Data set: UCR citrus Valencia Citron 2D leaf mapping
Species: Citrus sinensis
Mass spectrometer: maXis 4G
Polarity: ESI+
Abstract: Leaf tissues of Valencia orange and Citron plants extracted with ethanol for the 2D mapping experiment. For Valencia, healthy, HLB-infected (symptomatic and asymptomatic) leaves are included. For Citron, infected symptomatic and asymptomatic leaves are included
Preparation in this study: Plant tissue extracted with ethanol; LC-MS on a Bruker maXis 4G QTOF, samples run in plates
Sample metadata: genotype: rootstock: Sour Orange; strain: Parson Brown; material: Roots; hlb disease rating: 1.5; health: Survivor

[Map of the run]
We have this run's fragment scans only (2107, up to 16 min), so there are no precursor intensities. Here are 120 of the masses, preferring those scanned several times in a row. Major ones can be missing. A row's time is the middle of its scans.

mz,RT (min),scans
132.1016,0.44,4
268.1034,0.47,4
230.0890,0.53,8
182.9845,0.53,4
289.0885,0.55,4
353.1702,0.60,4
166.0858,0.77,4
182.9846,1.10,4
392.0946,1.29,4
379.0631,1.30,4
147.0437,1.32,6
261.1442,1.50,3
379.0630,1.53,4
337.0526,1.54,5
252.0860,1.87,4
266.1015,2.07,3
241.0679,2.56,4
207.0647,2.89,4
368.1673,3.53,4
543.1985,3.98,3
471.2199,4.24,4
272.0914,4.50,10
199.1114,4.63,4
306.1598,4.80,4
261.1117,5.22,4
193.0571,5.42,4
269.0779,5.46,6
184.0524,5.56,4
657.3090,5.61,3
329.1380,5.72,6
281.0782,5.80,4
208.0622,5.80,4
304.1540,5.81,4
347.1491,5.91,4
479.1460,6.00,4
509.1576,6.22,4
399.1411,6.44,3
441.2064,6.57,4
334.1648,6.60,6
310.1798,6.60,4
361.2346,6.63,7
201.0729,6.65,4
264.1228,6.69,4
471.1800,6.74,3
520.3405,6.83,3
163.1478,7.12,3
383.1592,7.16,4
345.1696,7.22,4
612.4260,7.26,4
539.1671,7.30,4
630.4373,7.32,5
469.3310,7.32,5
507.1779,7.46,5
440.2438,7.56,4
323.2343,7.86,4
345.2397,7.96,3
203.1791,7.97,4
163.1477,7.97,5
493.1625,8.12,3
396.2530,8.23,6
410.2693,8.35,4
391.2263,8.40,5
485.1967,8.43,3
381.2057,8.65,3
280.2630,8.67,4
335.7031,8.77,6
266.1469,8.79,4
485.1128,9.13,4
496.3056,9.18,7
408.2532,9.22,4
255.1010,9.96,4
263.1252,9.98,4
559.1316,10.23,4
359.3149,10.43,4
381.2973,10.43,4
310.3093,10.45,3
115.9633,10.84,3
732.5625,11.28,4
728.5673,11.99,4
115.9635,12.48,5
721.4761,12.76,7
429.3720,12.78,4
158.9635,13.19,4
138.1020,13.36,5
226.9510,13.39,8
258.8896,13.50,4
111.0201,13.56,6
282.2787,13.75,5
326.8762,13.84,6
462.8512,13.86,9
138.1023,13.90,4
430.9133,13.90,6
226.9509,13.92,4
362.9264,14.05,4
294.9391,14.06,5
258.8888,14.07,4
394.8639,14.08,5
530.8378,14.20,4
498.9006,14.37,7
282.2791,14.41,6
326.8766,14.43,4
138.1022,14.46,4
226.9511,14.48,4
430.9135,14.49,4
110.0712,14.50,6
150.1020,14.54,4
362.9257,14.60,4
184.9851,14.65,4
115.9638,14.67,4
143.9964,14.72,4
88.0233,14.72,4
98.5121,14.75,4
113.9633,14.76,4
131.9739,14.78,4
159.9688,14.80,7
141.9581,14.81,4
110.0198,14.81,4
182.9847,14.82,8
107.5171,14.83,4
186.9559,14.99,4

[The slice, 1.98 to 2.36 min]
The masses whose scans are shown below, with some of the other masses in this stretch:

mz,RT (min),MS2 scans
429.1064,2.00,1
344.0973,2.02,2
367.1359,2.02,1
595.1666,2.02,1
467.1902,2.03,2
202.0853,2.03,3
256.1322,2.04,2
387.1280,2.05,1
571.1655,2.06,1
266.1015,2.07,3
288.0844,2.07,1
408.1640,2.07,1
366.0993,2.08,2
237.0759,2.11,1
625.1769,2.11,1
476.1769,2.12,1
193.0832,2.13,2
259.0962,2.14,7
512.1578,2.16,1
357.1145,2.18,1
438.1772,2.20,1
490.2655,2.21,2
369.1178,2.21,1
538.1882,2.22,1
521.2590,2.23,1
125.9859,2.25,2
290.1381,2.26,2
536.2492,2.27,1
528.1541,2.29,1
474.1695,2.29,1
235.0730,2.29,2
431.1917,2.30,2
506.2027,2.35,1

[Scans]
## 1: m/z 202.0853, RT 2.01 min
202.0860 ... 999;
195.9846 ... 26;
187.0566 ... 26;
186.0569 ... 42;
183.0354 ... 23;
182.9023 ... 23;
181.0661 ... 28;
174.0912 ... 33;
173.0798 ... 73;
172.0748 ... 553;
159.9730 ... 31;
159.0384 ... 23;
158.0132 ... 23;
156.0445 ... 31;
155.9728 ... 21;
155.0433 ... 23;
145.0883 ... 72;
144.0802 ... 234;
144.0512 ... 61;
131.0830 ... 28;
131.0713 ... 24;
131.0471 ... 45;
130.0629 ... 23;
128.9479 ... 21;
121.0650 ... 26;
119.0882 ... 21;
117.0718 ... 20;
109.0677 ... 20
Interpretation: Ion C12H12NO2+, likely [M+H]+ of C12H11NO2; structure open. A better scan would help confirm this. Estimated probability 0.70.
Peak assignments: 121.0650: C8H9O+ loss of C4H3NO; 144.0802: C10H10N+ loss of C2H2O2; 156.0445: C10H6NO+ loss of C2H6O; 172.0748: C11H10NO+ loss of CH2O; 174.0912: C11H12NO+ loss of CO; 202.0860: C12H12NO2+ (precursor)

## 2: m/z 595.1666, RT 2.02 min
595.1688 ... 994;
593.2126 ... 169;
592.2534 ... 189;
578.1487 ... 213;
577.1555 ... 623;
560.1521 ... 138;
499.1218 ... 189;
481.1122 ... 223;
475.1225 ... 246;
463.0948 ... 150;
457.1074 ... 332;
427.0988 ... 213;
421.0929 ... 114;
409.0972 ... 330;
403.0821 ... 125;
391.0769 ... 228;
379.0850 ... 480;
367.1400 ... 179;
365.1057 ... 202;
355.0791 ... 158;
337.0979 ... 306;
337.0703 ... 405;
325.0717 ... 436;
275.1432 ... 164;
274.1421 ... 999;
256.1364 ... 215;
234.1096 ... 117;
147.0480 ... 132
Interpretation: Composition C27H31O15+; not identified further. Estimated probability 1.00.
Peak assignments: 325.0717: C18H13O6+; 337.0703: C19H13O6+; 337.0979: C9H21O13+; 355.0791: C19H15O7+; 365.1057: C14H21O11+; 367.1400: C18H23O8+; 379.0850: C14H19O12+; 409.0972: C15H21O13+; 427.0988: C22H19O9+; 475.1225: C23H23O11+; 481.1122: C25H21O10+; 499.1218: C25H23O11+; 577.1555: C27H29O14+ loss of H2O; 595.1688: C27H31O15+ (precursor)

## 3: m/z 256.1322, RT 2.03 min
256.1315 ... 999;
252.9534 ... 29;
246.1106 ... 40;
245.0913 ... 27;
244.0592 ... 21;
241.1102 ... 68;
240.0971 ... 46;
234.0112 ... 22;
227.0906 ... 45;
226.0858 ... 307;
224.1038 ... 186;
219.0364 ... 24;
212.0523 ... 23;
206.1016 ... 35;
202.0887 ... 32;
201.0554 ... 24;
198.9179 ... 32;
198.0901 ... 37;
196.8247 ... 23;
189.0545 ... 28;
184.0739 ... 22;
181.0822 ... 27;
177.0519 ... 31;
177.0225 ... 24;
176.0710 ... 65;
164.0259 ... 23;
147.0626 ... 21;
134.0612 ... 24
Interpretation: Tentative composition C16H18NO2+. A better scan would help confirm this. Estimated probability 0.84.
Ranked candidates for C16H17NO2 [M+H]+: Coumarin 102, Cc1cc(=O)oc2c3c4c(cc12)CCCN4CCC3, p=0.22; something else, p=0.78
Peak assignments: 134.0612: C8H8NO+; 176.0710: C10H10NO2+ loss of C6H8; 198.0901: C13H12NO+ loss of C3H6O; 226.0858: C14H12NO2+ loss of C2H6; 256.1315: C16H18NO2+ (precursor)

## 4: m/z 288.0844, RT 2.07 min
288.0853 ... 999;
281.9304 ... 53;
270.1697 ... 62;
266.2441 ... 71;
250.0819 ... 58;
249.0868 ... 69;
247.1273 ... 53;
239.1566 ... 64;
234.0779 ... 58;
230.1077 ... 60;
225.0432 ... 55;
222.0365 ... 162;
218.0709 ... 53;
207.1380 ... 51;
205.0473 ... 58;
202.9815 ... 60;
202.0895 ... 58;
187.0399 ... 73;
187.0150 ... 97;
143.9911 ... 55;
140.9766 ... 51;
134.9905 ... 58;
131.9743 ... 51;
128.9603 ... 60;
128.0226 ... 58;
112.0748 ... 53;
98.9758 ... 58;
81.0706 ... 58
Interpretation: Composition C13H15NNaO5+; not identified further. This ion alone may not settle the call.

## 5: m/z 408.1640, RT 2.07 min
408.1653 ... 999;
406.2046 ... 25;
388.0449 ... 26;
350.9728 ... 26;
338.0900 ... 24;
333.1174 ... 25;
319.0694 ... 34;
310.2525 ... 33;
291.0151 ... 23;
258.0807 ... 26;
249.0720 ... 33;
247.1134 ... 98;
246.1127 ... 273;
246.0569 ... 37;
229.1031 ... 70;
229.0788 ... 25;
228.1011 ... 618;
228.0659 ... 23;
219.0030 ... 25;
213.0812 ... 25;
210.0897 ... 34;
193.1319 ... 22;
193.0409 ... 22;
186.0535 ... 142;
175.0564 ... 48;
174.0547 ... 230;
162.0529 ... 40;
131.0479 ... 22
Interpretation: Ion C20H26NO8+, likely [M+H]+ of C20H25NO8; structure open. Estimated probability 0.93.
Peak assignments: 174.0547: C10H8NO2+; 186.0535: C11H8NO2+; 210.0897: C14H12NO+; 228.1011: C14H14NO2+; 246.1127: C14H16NO3+; 408.1653: C20H26NO8+ (precursor)

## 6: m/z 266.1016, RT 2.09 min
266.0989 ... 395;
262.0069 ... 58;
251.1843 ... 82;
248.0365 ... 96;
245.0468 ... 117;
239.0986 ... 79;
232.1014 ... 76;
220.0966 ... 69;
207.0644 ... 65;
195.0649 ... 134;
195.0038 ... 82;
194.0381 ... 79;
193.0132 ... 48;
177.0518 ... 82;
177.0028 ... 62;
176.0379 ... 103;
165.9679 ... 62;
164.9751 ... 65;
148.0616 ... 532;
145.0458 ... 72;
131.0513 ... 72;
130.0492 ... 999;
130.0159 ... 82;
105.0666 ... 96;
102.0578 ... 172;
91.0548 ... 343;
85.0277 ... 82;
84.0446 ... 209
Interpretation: Ion C13H16NO5+, likely [M+H]+ of C13H15NO5; structure open. A better scan would help confirm this. Estimated probability 0.88.
Ranked candidates for C13H15NO5 [M+H]+: N-Phenylacetylglutamic acid, O=C(O)CCC(NC(=O)Cc1ccccc1)C(=O)O, p=0.28; CC(C(=O)O)C(NC(=O)Cc1ccccc1)C(=O)O (in silico), p=0.04; something else, p=0.68
Peak assignments: 84.0446: C4H6NO+; 85.0277: C4H5O2+; 91.0548: C7H7+; 130.0492: C5H8NO3+; 148.0616: C5H10NO4+; 193.0132: C9H5O5+ loss of C4H11N; 195.0649: C10H11O4+ loss of C3H5NO; 207.0644: C11H11O4+ loss of C2H5NO; 220.0966: C12H14NO3+ loss of CH2O2; 266.0989: C13H16NO5+ (precursor)

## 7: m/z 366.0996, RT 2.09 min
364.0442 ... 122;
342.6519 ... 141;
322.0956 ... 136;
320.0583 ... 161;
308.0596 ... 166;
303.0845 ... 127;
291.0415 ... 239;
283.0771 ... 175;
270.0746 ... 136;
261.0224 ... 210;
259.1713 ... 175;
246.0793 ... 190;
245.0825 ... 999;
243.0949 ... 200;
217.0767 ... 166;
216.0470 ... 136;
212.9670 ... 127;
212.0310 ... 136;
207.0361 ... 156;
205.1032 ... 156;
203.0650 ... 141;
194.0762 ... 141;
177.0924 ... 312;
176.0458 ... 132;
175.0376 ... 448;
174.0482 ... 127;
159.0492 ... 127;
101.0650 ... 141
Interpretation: Ion C17H20NO6S+, likely [M+H]+ of C17H19NO6S; structure open. A better scan would help confirm this. Estimated probability 0.77.
Peak assignments: 175.0376: C10H7O3+; 177.0924: C11H13O2+; 205.1032: C13H17S+; 216.0470: C12H10NOS+; 246.0793: C10H16NO4S+; 261.0224: C13H9O4S+; 270.0746: C15H12NO4+; 303.0845: C16H15O6+ loss of CH5NS; 308.0596: C14H14NO5S+ loss of C3H6O; 320.0583: C15H14NO5S+ loss of C2H6O

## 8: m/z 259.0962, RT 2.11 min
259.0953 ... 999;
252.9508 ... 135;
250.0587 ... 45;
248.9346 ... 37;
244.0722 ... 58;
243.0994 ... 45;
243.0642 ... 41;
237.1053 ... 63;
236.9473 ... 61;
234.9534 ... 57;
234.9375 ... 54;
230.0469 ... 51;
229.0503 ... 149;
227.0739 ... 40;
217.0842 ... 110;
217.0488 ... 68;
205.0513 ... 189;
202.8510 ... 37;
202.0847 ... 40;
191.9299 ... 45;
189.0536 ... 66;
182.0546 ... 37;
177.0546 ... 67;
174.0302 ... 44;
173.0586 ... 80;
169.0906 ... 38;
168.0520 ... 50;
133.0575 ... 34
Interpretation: Composition C15H15O4+; not identified further.

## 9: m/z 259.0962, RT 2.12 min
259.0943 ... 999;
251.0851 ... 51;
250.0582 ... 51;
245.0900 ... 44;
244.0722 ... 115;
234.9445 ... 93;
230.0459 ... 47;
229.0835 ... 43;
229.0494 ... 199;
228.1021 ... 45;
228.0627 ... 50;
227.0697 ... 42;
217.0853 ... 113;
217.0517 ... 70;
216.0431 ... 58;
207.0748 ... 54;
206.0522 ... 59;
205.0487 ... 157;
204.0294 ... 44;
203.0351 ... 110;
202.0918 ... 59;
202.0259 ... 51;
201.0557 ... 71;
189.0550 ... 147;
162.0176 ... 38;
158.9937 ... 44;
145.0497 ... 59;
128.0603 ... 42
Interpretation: Composition C15H15O4+; not identified further.

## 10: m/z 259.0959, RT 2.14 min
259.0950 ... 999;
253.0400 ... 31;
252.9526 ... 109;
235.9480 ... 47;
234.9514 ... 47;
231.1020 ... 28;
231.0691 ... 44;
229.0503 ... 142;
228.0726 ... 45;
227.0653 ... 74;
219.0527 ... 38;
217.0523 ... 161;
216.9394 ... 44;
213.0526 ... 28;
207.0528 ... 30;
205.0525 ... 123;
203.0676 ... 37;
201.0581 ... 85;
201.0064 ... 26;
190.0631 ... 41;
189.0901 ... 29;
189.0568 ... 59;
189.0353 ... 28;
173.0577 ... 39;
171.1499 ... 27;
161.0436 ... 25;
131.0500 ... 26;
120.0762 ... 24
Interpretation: Composition C15H15O4+; not identified further.

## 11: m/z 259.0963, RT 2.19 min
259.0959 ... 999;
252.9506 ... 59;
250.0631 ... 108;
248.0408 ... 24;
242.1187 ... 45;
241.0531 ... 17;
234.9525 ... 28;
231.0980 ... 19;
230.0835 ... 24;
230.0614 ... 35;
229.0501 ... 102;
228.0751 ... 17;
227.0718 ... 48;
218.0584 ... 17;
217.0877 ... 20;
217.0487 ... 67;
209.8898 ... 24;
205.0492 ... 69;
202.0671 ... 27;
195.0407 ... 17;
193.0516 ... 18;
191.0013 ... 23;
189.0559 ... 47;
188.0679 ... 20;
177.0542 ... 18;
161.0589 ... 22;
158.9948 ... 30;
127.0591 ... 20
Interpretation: Tentative composition C15H15O4+.

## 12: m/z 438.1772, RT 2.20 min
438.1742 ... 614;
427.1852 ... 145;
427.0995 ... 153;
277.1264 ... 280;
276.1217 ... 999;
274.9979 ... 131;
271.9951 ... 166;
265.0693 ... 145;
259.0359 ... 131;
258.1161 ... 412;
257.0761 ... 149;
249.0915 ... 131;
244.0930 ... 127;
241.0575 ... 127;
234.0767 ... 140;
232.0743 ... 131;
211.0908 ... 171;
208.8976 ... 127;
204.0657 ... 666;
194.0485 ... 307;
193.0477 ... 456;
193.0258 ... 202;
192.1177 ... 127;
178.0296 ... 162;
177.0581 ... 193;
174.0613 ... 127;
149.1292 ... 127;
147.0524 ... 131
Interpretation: Tentative composition C21H28NO9+. A better scan would help confirm this. Estimated probability 0.86.
Peak assignments: 193.0477: C10H9O4+; 204.0657: C11H10NO3+; 232.0743: C16H10NO+; 234.0767: C12H12NO4+; 258.1161: C8H20NO8+; 265.0693: C13H13O6+; 276.1217: C15H18NO4+; 438.1742: C21H28NO9+ (precursor)

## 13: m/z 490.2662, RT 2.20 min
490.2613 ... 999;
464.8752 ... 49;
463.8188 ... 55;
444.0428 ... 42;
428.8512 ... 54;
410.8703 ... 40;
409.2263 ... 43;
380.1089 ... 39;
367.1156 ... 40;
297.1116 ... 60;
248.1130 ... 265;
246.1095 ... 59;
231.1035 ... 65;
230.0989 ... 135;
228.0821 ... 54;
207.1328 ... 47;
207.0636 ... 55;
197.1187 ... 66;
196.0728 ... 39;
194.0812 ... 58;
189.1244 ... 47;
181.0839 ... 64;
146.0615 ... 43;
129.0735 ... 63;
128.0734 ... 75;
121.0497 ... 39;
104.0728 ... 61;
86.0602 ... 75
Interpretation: By mass alone: 86.0602 C4H8NO+. Formula: undetermined. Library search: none.

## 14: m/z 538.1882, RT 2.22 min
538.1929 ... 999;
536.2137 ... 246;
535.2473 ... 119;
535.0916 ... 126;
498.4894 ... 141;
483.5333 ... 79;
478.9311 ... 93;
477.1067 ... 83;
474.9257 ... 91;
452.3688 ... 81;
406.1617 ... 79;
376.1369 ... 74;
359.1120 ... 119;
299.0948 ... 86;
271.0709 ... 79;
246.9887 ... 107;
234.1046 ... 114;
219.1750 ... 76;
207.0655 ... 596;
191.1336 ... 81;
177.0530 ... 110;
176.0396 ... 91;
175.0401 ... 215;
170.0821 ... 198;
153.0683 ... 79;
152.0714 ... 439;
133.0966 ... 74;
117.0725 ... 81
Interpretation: Ion C25H32NO12+, likely [M+H]+ of C25H31NO12; structure open. A better scan would help confirm this. Estimated probability 0.91.
Ranked candidates for C25H31NO12 [M+H]+: COc1cc(C=CC(=O)OCC2OC(OCc3cnc(C)c(O)c3CO)C(O)C(O)C2O)cc(OC)c1O (in silico), p=0.16; something else, p=0.84
Peak assignments: 152.0714: C8H10NO2+; 153.0683: C12H9+; 170.0821: C8H12NO3+; 175.0401: C10H7O3+; 177.0530: C10H9O3+; 207.0655: C11H11O4+; 219.1750: C15H23O+; 299.0948: C10H19O10+; 359.1120: C19H19O7+; 376.1369: C19H22NO7+; 538.1929: C25H32NO12+ (precursor)

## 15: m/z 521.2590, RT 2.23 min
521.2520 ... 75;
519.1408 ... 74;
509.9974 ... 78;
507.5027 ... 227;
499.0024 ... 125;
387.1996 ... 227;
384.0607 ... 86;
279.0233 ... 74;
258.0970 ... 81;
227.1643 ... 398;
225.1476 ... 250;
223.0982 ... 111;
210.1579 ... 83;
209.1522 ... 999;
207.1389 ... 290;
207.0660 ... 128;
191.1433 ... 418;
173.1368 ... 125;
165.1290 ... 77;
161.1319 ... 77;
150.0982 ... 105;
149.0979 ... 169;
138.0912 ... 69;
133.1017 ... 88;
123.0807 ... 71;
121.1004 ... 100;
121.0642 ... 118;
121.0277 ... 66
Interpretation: Composition C24H41O12+; not identified further. Estimated probability 0.96.
Ranked candidates for C24H40O12 [M+H]+: CC1=CC(=O)CC(C)(C)C1(O)CCC(C)OC1OC(COC2OC(CO)C(O)C2O)C(O)C(O)C1O, p=0.38; 7,8-Dihydrovomifoliol 9-[apiosyl-(1->6)-glucoside], CC1=CC(=O)CC(C)(C)C1(O)CCC(C)OC1OC(COC2OCC(O)(CO)C2O)C(O)C(O)C1O, p=0.10; CC(C=CC1(O)C(C)CC(=O)CC1(C)C)OC1OC(COC2OCC(O)C(O)C2O)C(O)C(O)C1O, p=0.06; something else, p=0.46
Peak assignments: 121.0277: C7H5O2+; 121.0642: C8H9O+; 121.1004: C9H13+; 123.0807: C8H11O+; 133.1017: C10H13+; 161.1319: C12H17+; 191.1433: C13H19O+; 207.0660: C11H11O4+; 207.1389: C13H19O2+; 209.1522: C13H21O2+; 223.0982: C12H15O4+; 225.1476: C13H21O3+; 227.1643: C13H23O3+; 387.1996: C19H31O8+

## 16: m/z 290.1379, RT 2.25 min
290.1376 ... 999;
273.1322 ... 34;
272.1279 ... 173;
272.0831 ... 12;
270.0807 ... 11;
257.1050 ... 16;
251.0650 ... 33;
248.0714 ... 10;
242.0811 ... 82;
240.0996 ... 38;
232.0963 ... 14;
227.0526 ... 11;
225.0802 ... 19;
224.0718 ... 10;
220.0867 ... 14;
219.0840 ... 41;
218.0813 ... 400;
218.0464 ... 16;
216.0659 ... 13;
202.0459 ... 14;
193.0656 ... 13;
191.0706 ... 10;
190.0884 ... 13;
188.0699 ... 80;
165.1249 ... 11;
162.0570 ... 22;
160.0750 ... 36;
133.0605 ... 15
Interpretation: Ion C16H20NO4+, likely [M+H]+ of C16H19NO4; structure open. Estimated probability 0.88. Class: Quinolines and derivatives.
Ranked candidates for C16H19NO4 [M+H]+: Balfourodine, COc1cccc2c(=O)c3c(n(C)c12)OC(C(C)(C)O)C3, p=0.12; COc1cccc2c3c(c(=O)n(C)c12)CC(C(C)(C)O)O3, p=0.12; COc1c2c(nc3c(OC)cccc13)OC(C)(C)C(O)C2, p=0.07; COc1c2c(nc3c(OC)cccc13)OC(C(C)(C)O)C2, p=0.04; something else, p=0.65
Peak assignments: 160.0750: C10H10NO+; 188.0699: C11H10NO2+; 218.0464: C11H8NO4+ loss of C5H12; 218.0813: C12H12NO3+ loss of C4H8O; 240.0996: C15H14NO2+; 242.0811: C14H12NO3+; 272.1279: C16H18NO3+ loss of H2O; 290.1376: C16H20NO4+ (precursor)

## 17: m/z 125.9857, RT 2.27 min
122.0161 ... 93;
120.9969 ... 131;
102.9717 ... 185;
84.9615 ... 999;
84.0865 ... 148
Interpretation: Likely inorganic or metal-containing ion. Estimated probability 0.80.

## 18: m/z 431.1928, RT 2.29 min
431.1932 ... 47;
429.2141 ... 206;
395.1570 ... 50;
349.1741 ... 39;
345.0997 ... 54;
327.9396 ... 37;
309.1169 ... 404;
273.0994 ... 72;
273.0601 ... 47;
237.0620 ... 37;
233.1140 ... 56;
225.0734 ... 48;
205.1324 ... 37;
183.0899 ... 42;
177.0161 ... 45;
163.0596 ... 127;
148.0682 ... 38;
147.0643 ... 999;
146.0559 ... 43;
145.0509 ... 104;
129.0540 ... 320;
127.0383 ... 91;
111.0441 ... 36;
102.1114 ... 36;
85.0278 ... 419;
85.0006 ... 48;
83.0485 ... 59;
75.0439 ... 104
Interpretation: Tentatively 2-Phenylethyl D-rutinoside, CC1OC(OCC2OC(OCCc3ccccc3)C(O)C(O)C2O)C(O)C(O)C1O or a related isomer (C20H30O10, [M+H]+). Estimated probability 0.69. Class: Organooxygen compounds.
Ranked candidates for C20H30O10 [M+H]+: 2-Phenylethyl D-rutinoside, CC1OC(OCC2OC(OCCc3ccccc3)C(O)C(O)C2O)C(O)C(O)C1O, p=0.18; something else, p=0.82
Peak assignments: 75.0439: C3H7O2+; 83.0485: C5H7O+; 85.0278: C4H5O2+; 127.0383: C6H7O3+; 129.0540: C6H9O3+; 145.0509: C6H9O4+; 147.0643: C6H11O4+; 163.0596: C6H11O5+; 273.0601: C11H13O8+; 309.1169: C12H21O9+; 431.1932: C20H31O10+ (precursor)

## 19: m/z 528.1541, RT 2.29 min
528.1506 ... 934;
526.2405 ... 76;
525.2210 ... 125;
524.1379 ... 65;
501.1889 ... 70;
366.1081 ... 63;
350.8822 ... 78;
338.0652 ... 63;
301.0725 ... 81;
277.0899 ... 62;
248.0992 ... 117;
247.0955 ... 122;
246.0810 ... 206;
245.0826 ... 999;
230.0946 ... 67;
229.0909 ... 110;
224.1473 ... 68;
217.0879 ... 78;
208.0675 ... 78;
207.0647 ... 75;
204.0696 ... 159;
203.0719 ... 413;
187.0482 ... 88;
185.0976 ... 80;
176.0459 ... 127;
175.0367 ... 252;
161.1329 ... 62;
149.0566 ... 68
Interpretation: Tentative composition C23H30NO11S+. A better scan would help confirm this. Estimated probability 0.72.
Ranked candidates for C23H29NO11S [M+H]+: CC1(C)Oc2ccc3ccc(=O)oc3c2C(SCC(N)C(=O)O)C1OC1OC(CO)C(O)C(O)C1O (in silico), p=0.12; something else, p=0.88
Peak assignments: 161.1329: C12H17+; 204.0696: C8H14NO3S+; 207.0647: C11H11O4+; 217.0879: C10H17O3S+; 230.0946: C17H12N+; 247.0955: C14H15O4+; 528.1506: C23H30NO11S+ (precursor)

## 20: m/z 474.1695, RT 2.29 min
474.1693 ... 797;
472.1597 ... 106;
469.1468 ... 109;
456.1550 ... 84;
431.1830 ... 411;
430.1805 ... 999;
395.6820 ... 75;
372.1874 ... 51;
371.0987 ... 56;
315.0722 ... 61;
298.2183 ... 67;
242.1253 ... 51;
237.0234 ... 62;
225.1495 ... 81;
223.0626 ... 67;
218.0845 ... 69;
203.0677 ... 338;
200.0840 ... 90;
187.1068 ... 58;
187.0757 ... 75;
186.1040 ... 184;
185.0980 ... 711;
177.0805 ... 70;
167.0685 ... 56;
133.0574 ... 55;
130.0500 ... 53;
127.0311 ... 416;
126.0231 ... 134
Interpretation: Losses from the precursor: CO2 to 430.1805. By mass alone: 130.0500 C5H8NO3+. Ranked ion formulas (unconfirmed): C23H28N3O6S+, score 0.19. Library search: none.

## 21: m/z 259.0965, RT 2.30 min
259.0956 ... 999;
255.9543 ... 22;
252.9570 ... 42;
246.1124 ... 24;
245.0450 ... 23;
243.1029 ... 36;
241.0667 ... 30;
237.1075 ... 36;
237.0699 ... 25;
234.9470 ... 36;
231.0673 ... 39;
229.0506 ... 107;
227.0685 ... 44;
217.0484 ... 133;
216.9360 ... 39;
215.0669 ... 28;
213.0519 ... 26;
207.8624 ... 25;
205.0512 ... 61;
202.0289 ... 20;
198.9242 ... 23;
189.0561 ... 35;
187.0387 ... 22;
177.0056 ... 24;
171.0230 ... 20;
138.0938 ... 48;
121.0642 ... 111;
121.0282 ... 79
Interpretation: Composition C15H15O4+; not identified further.

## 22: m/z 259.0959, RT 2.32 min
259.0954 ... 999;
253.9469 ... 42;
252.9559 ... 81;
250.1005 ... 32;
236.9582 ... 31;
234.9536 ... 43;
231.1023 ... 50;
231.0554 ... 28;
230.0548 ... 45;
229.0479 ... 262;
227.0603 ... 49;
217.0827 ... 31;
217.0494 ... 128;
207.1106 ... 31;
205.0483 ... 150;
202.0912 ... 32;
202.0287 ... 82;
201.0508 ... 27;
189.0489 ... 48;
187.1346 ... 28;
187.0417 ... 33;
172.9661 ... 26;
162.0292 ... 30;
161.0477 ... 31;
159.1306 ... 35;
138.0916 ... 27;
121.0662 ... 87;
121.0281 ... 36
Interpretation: Tentative composition C15H15O4+.

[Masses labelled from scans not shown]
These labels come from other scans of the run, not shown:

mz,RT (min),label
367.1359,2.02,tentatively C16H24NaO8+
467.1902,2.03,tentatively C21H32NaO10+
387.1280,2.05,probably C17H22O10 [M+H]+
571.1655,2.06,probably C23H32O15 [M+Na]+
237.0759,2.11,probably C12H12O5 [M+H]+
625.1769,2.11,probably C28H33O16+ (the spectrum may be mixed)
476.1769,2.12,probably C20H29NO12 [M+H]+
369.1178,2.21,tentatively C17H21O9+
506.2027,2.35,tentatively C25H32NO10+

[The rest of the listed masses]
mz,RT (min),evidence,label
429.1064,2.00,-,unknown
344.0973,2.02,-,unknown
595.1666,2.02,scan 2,C27H31O15+
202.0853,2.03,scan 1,probably C12H11NO2 [M+H]+
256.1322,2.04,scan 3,tentatively C16H18NO2+
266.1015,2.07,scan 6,probably C13H15NO5 [M+H]+
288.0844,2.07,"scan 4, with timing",probably [M+Na]+ of the molecule that gives 266.1015 (C13H15NO5)
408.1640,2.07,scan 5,probably C20H25NO8 [M+H]+
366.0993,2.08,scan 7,probably C17H19NO6S [M+H]+
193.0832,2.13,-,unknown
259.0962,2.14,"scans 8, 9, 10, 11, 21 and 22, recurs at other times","probably C15H15O4+ (perhaps background, or a peak's tail)"
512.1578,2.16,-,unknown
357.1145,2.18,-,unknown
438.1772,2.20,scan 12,tentatively C21H28NO9+
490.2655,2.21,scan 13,unknown
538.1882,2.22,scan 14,probably C25H31NO12 [M+H]+
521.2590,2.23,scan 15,C24H41O12+
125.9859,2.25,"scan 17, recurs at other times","probably an inorganic or metal-containing ion (perhaps background, or a peak's tail)"
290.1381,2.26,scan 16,probably C16H19NO4 [M+H]+
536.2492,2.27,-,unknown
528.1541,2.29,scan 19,tentatively C23H30NO11S+
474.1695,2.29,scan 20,unknown
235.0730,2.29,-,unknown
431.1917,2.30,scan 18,"tentatively 2-Phenylethyl D-rutinoside or an isomer, C20H30O10 [M+H]+"

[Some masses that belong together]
- At 2.07 min, 2 masses probably come from one molecule, C13H15NO5: 266.1015 [M+H]+ and 288.0844 [M+Na]+.